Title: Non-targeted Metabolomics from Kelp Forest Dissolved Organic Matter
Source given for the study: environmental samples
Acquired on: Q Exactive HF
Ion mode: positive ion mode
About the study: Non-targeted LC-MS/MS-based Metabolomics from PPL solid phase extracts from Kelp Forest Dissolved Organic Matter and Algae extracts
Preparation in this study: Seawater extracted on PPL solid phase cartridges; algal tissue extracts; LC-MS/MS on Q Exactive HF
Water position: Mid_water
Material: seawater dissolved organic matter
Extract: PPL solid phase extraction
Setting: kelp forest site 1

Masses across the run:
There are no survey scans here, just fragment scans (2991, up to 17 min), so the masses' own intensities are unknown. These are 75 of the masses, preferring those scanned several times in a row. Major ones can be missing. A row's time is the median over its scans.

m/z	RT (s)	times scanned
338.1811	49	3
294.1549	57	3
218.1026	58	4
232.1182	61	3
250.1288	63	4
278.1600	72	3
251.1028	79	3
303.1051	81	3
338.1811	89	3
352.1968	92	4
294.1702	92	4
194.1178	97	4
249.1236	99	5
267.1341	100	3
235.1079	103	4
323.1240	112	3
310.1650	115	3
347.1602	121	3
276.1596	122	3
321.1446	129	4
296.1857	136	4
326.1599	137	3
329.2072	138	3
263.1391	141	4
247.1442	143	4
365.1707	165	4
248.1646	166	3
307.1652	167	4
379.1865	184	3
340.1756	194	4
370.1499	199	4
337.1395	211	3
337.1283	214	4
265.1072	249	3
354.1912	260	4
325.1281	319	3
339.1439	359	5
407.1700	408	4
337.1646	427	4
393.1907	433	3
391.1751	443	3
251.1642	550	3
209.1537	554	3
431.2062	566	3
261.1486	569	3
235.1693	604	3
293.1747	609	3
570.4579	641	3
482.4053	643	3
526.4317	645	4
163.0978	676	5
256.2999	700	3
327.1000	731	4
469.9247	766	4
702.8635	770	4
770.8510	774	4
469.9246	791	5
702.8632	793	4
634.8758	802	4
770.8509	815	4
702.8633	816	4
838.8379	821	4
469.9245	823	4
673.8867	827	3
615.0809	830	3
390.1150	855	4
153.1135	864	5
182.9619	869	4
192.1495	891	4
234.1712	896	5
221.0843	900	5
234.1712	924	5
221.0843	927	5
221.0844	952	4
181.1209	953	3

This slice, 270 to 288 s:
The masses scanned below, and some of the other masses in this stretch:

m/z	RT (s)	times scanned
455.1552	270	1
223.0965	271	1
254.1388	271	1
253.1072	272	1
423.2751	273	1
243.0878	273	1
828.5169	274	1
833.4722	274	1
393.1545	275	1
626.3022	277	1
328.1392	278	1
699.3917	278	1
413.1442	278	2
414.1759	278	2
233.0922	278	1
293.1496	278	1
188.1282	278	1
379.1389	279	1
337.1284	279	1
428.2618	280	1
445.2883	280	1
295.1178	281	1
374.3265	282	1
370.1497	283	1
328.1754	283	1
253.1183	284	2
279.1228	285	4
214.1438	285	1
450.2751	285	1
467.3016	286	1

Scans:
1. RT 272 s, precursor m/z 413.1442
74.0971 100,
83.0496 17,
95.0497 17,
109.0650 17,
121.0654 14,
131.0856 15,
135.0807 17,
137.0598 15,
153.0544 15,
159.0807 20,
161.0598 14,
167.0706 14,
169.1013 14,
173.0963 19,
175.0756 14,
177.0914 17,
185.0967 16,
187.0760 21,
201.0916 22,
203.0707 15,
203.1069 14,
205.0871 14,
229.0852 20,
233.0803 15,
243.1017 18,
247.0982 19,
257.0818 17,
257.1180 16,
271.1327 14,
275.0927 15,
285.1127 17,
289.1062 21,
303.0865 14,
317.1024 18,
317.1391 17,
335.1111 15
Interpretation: Ion formula probably C19H25O10+. (p = 0.77).
Peak formulas, by exact mass:
- 83.0496 C5H7O+
- 95.0497 C6H7O+
- 109.0650 C7H9O+
- 121.0654 C8H9O+
- 131.0856 C10H11+
- 135.0807 C9H11O+
- 137.0598 C8H9O2+
- 153.0544 C8H9O3+
- 159.0807 C11H11O+
- 161.0598 C10H9O2+
- 167.0706 C9H11O3+
- 169.1013 C13H13+
- 173.0963 C12H13O+
- 175.0756 C11H11O2+
- 177.0914 C11H13O2+
- 185.0967 C13H13O+
- 187.0760 C12H11O2+
- 201.0916 C13H13O2+
- 203.0707 C12H11O3+
- 203.1069 C13H15O2+
- 205.0871 C12H13O3+
- 243.1017 C15H15O3+
- 257.1180 C16H17O3+
- 271.1327 C17H19O3+
- 275.0927 C15H15O5+
- 285.1127 C17H17O4+
- 303.0865 C16H15O6+
- 317.1024 C17H17O6+
- 317.1391 C18H21O5+ (loss of CH4O5)

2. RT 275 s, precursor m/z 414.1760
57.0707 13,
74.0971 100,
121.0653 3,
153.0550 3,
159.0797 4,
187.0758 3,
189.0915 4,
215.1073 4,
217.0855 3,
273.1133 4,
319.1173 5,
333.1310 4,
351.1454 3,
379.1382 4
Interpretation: Ion formula probably C19H28NO9+. (p = 0.82).
Peak formulas, by exact mass:
- 57.0707 C4H9+
- 74.0971 C4H12N+
- 273.1133 C16H17O4+
Ranked candidates:
- 0.13 CCN(CC)Cc1c(O)c(OC)c(O)c2c1C(=O)OC1C2OC(CO)C(O)C1O as [M+H]+
- 0.10 Hirsutolide, CC(=O)OCC1=C2C(=CC3(C)CCC(O)(O3)C(C)(O)CC2OC(C)=O)OC1=O as [M+NH4]+
- 0.77 other

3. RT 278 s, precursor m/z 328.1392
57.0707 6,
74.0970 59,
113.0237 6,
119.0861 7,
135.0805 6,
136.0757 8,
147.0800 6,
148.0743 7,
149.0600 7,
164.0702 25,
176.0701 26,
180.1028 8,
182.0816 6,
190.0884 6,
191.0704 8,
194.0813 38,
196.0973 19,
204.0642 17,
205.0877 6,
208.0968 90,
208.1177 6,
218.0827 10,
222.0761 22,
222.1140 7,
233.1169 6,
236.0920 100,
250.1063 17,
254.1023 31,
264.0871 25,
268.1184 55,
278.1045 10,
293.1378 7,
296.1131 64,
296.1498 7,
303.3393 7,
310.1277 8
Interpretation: Ion C15H22NO7+, likely [M+H]+ of C15H21NO7; structure open. (p = 0.90).
Peak formulas, by exact mass:
- 57.0707 C4H9+
- 74.0970 C4H12N+
- 113.0237 C5H5O3+
- 119.0861 C9H11+
- 135.0805 C9H11O+
- 136.0757 C8H10NO+
- 147.0800 C10H11O+
- 149.0600 C9H9O2+
- 164.0702 C9H10NO2+
- 180.1028 C10H14NO2+
- 182.0816 C9H12NO3+
- 191.0704 C11H11O3+
- 194.0813 C10H12NO3+
- 196.0973 C10H14NO3+
- 208.0968 C11H14NO3+
- 208.1177 C8H18NO5+
- 218.0827 C12H12NO3+
- 222.0761 C11H12NO4+
- 222.1140 C12H16NO3+
- 233.1169 C14H17O3+ (loss of CH5NO4)
- 236.0920 C12H14NO4+ (loss of C3H8O3)
- 254.1023 C12H16NO5+ (loss of C3H6O2)
- 264.0871 C13H14NO5+
- 268.1184 C13H18NO5+ (loss of C2H4O2)
- 296.1131 C14H18NO6+ (loss of CH4O)

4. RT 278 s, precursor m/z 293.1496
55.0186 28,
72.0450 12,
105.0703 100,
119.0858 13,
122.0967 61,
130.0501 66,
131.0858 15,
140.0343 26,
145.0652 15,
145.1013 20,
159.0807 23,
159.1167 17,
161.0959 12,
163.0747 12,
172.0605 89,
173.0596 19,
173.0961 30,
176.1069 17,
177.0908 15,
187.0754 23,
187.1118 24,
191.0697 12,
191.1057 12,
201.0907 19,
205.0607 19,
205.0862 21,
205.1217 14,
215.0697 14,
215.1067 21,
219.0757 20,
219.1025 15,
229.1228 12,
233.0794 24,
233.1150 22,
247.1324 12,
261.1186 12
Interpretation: Ion C15H21N2O4+, likely [M+H]+ of C15H20N2O4; structure open. (p = 0.70).
Peak formulas, by exact mass:
- 55.0186 C3H3O+
- 72.0450 C3H6NO+
- 105.0703 C8H9+
- 119.0858 C9H11+
- 122.0967 C8H12N+
- 130.0501 C5H8NO3+
- 131.0858 C10H11+
- 140.0343 C6H6NO3+
- 145.0652 C10H9O+
- 145.1013 C11H13+
- 159.0807 C11H11O+
- 159.1167 C12H15+
- 161.0959 C11H13O+
- 172.0605 C7H10NO4+
- 173.0596 C11H9O2+
- 173.0961 C12H13O+
- 176.1069 C11H14NO+
- 177.0908 C11H13O2+
- 187.0754 C12H11O2+
- 187.1118 C13H15O+
- 201.0907 C13H13O2+ (loss of C2H8N2O2)
- 205.0607 C10H9N2O3+ (loss of C5H12O)
- 205.0862 C12H13O3+ (loss of C3H8N2O)
- 215.1067 C14H15O2+ (loss of CH6N2O2)
- 219.1025 C13H15O3+ (loss of C2H6N2O)

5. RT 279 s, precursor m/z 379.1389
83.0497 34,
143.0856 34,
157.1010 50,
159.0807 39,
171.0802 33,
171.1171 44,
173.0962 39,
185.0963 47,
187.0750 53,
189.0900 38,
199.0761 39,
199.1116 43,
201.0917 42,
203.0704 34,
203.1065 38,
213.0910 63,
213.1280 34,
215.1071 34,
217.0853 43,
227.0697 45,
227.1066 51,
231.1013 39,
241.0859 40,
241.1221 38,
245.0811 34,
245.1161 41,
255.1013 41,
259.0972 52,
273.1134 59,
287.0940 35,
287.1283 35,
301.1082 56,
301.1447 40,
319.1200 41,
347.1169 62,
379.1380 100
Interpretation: Ion C19H23O8+, likely [M+H]+ of C19H22O8; structure open. (p = 0.83).
Peak formulas, by exact mass:
- 83.0497 C5H7O+
- 143.0856 C11H11+
- 157.1010 C12H13+
- 159.0807 C11H11O+
- 171.0802 C12H11O+
- 171.1171 C13H15+
- 173.0962 C12H13O+
- 185.0963 C13H13O+
- 187.0750 C12H11O2+
- 199.0761 C13H11O2+
- 199.1116 C14H15O+
- 201.0917 C13H13O2+
- 203.0704 C12H11O3+
- 203.1065 C13H15O2+
- 213.0910 C14H13O2+
- 213.1280 C15H17O+
- 215.1071 C14H15O2+
- 227.1066 C15H15O2+
- 231.1013 C14H15O3+
- 241.0859 C15H13O3+
- 241.1221 C16H17O2+
- 245.0811 C14H13O4+
- 255.1013 C16H15O3+
- 259.0972 C15H15O4+
- 273.1134 C16H17O4+
- 287.1283 C17H19O4+ (loss of C2H4O4)
- 301.1082 C17H17O5+ (loss of C2H6O3)
- 301.1447 C18H21O4+ (loss of CH2O4)
- 379.1380 precursor

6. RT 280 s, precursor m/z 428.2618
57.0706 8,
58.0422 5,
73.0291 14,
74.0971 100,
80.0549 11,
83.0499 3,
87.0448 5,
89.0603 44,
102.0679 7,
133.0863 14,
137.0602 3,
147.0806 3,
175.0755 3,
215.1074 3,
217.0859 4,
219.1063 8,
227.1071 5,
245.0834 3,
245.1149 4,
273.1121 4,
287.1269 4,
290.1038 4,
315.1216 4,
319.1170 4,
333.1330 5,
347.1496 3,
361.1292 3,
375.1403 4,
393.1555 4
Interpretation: Low-mass fragments fit 133.0863 C6H13O3+, 89.0603 C4H9O2+, 74.0971 C4H12N+, 73.0291 C3H5O2+. Possible markers: 89.0603 (polyethylene glycol unit).

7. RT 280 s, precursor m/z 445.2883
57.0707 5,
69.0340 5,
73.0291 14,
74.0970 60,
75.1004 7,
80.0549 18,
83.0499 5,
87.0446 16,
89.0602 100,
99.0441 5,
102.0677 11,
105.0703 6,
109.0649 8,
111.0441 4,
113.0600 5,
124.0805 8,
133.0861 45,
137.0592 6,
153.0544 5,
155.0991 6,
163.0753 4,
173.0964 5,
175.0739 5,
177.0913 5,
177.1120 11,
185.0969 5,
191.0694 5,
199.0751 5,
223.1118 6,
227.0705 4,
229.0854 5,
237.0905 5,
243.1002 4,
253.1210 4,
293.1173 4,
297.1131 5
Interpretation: Low-mass fragments fit 133.0861 C6H13O3+, 109.0649 C7H9O+, 105.0703 C8H9+, 89.0602 C4H9O2+, 87.0446 C4H7O2+, 74.0970 C4H12N+, 73.0291 C3H5O2+. Possible markers: 133.0861 (polyethylene glycol unit), 89.0602 (polyethylene glycol unit).

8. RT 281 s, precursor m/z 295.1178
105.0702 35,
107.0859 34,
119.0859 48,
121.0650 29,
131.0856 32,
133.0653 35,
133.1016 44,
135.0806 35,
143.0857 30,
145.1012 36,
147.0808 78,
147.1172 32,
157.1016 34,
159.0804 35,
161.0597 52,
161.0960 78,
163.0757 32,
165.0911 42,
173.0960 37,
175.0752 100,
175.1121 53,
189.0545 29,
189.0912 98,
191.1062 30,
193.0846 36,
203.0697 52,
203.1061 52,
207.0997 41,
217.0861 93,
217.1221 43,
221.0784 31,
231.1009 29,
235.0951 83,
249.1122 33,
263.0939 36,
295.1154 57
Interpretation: Ion C15H19O6+, likely [M+H]+ of C15H18O6; structure open. (p = 0.84).
Peak formulas, by exact mass:
- 105.0702 C8H9+
- 107.0859 C8H11+
- 119.0859 C9H11+
- 121.0650 C8H9O+
- 131.0856 C10H11+
- 133.0653 C9H9O+
- 133.1016 C10H13+
- 135.0806 C9H11O+
- 143.0857 C11H11+
- 145.1012 C11H13+
- 147.0808 C10H11O+
- 147.1172 C11H15+
- 157.1016 C12H13+
- 159.0804 C11H11O+
- 161.0597 C10H9O2+
- 161.0960 C11H13O+
- 163.0757 C10H11O2+
- 165.0911 C10H13O2+
- 173.0960 C12H13O+
- 175.0752 C11H11O2+
- 175.1121 C12H15O+
- 189.0545 C11H9O3+
- 189.0912 C12H13O2+
- 191.1062 C12H15O2+
- 217.0861 C13H13O3+ (loss of C2H6O3)
- 217.1221 C14H17O2+ (loss of CH2O4)
- 249.1122 C14H17O4+ (loss of CH2O2)
- 295.1154 precursor

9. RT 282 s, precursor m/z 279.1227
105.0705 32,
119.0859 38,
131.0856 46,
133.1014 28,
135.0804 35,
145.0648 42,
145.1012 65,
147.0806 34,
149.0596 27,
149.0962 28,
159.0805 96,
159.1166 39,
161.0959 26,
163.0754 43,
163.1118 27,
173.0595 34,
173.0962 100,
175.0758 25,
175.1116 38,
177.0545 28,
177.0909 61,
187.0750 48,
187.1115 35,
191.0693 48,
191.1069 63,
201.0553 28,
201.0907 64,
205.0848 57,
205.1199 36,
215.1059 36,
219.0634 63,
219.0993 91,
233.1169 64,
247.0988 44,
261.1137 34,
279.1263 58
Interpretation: Losses from the precursor: H2O to 261.1137, CH2O2 to 233.1169, C5H8O4 to 147.0806. Low-mass fragments fit 173.0962 C12H13O+, 163.1118 C11H15O+, 159.0805 C11H11O+, 149.0962 C10H13O+, 145.1012 C11H13+, 145.0648 C10H9O+, 135.0804 C9H11O+, 133.1014 C10H13+, 131.0856 C10H11+, 119.0859 C9H11+, 105.0705 C8H9+.

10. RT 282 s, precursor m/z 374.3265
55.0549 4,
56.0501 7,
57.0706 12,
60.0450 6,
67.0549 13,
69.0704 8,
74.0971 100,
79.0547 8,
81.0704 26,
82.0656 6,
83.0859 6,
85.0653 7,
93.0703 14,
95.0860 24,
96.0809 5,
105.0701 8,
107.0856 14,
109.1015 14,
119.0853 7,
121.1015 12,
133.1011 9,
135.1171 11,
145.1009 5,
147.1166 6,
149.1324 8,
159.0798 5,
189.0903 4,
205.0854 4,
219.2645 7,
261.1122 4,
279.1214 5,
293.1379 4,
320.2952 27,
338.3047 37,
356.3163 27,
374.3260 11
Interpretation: Ion C21H44NO4+, likely [M+H]+ of C21H43NO4; structure open. (p = 0.96).
Peak formulas, by exact mass:
- 55.0549 C4H7+
- 56.0501 C3H6N+
- 57.0706 C4H9+
- 60.0450 C2H6NO+
- 67.0549 C5H7+
- 69.0704 C5H9+
- 74.0971 C4H12N+
- 79.0547 C6H7+
- 81.0704 C6H9+
- 82.0656 C5H8N+
- 83.0859 C6H11+
- 85.0653 C5H9O+
- 93.0703 C7H9+
- 95.0860 C7H11+
- 96.0809 C6H10N+
- 105.0701 C8H9+
- 107.0856 C8H11+
- 109.1015 C8H13+
- 119.0853 C9H11+
- 121.1015 C9H13+
- 133.1011 C10H13+
- 135.1171 C10H15+
- 145.1009 C11H13+
- 147.1166 C11H15+
- 149.1324 C11H17+
- 320.2952 C21H38NO+ (loss of 3 H2O)
- 356.3163 C21H42NO3+ (loss of H2O)
- 374.3260 precursor

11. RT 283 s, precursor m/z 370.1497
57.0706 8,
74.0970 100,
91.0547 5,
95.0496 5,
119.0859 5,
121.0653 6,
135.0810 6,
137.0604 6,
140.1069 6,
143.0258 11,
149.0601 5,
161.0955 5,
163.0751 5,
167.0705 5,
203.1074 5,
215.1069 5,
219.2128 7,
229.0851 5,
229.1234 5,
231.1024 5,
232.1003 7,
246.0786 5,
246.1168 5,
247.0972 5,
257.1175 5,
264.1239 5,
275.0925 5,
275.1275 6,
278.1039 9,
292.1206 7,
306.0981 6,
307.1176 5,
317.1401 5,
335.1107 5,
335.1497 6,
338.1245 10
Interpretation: Ion formula probably C17H24NO8+. (p = 0.75).
Peak formulas, by exact mass:
- 57.0706 C4H9+
- 74.0970 C4H12N+
- 91.0547 C7H7+
- 95.0496 C6H7O+
- 119.0859 C9H11+
- 121.0653 C8H9O+
- 135.0810 C9H11O+
- 137.0604 C8H9O2+
- 140.1069 C8H14NO+
- 149.0601 C9H9O2+
- 163.0751 C10H11O2+
- 167.0705 C9H11O3+
- 203.1074 C13H15O2+
- 215.1069 C14H15O2+
- 229.1234 C15H17O2+
- 231.1024 C14H15O3+
- 247.0972 C14H15O4+
- 257.1175 C16H17O3+
- 264.1239 C14H18NO4+
- 275.0925 C15H15O5+
- 278.1039 C14H16NO5+ (loss of C3H8O3)
- 306.0981 C15H16NO6+
- 307.1176 C16H19O6+ (loss of CH5NO2)
- 338.1245 C16H20NO7+ (loss of CH4O)

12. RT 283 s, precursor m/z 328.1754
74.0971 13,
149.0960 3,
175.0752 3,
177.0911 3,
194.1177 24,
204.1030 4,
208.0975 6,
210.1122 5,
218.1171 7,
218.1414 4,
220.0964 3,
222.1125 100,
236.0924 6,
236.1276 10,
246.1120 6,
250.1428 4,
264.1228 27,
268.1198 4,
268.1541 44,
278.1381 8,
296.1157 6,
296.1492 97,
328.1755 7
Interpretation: Ion C16H26NO6+, likely [M+H]+ of C16H25NO6; structure open. (p = 0.87).
Peak formulas, by exact mass:
- 74.0971 C4H12N+
- 194.1177 C11H16NO2+
- 208.0975 C11H14NO3+
- 210.1122 C11H16NO3+
- 222.1125 C12H16NO3+
- 264.1228 C14H18NO4+
- 268.1541 C14H22NO4+ (loss of C2H4O2)
- 296.1492 C15H22NO5+ (loss of CH4O)
- 328.1755 precursor

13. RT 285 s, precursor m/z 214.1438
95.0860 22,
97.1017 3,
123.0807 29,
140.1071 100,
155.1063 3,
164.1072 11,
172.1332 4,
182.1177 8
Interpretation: The ion is C11H20NO3+. (p = 1.00).
Peak formulas, by exact mass:
- 95.0860 C7H11+
- 123.0807 C8H11O+ (loss of C3H9NO2)
- 140.1071 C8H14NO+ (loss of C3H6O2)
- 164.1072 C10H14NO+
- 182.1177 C10H16NO2+ (loss of CH4O)

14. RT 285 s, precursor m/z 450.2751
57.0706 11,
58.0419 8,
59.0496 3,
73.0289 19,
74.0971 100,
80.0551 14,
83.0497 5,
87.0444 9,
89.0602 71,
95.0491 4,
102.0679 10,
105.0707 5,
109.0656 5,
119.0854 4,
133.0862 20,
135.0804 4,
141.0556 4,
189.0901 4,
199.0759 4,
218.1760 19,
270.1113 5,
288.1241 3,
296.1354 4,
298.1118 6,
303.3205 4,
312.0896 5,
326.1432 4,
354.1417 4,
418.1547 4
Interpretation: Low-mass fragments fit 133.0862 C6H13O3+, 89.0602 C4H9O2+, 87.0444 C4H7O2+, 74.0971 C4H12N+, 73.0289 C3H5O2+. Possible markers: 133.0862 (polyethylene glycol unit), 89.0602 (polyethylene glycol unit).

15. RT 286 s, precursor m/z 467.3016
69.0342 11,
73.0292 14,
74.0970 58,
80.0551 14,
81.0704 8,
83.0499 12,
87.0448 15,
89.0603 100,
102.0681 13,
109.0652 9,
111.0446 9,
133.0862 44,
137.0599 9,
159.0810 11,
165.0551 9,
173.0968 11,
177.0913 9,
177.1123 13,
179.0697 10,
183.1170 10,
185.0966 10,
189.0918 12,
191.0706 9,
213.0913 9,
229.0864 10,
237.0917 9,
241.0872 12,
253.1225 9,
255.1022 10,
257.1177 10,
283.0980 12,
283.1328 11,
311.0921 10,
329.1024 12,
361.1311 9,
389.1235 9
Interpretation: Low-mass fragments fit 133.0862 C6H13O3+, 111.0446 C6H7O2+, 109.0652 C7H9O+, 89.0603 C4H9O2+, 87.0448 C4H7O2+, 83.0499 C5H7O+, 81.0704 C6H9+, 74.0970 C4H12N+. Possible markers: 133.0862 (polyethylene glycol unit), 89.0603 (polyethylene glycol unit).

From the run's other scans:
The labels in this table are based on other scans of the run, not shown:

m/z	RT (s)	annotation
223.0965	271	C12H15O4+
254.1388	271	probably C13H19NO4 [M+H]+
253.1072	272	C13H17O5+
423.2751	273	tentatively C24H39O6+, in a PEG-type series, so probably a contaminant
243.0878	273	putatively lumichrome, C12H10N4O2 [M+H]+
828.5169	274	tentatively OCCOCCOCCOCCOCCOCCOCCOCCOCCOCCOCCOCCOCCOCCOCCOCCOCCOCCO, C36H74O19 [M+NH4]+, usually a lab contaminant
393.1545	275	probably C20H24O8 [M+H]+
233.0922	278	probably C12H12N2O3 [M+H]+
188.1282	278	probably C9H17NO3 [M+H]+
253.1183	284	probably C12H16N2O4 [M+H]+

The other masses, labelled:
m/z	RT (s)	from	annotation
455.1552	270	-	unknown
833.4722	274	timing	probably [M+Na]+ of the molecule that gives 828.5169 (C36H74O19), usually a lab contaminant
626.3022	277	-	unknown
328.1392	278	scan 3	probably C15H21NO7 [M+H]+
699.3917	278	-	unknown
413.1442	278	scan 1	tentatively C19H25O10+
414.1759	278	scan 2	tentatively C19H28NO9+
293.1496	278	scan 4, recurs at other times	probably C15H20N2O4 [M+H]+ (perhaps background, or a peak's tail)
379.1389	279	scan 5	probably C19H22O8 [M+H]+
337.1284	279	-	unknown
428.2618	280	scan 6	unknown
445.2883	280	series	probably an ethoxylated polymer, one of a series with steps of C2H4O
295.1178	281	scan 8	probably C15H18O6 [M+H]+
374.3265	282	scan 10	probably C21H43NO4 [M+H]+
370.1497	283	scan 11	tentatively C17H24NO8+
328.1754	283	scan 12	probably C16H25NO6 [M+H]+
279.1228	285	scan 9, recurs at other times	unknown (perhaps background, or a peak's tail)
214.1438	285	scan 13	C11H20NO3+
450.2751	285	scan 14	unknown
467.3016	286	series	probably an ethoxylated polymer, one of a series with steps of C2H4O

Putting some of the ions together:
- At 274 s, 2 masses probably come from one molecule, tentatively OCCOCCOCCOCCOCCOCCOCCOCCOCCOCCOCCOCCOCCOCCOCCOCCOCCOCCO (C36H74O19), usually a lab contaminant: 828.5169 [M+NH4]+ and 833.4722 [M+Na]+.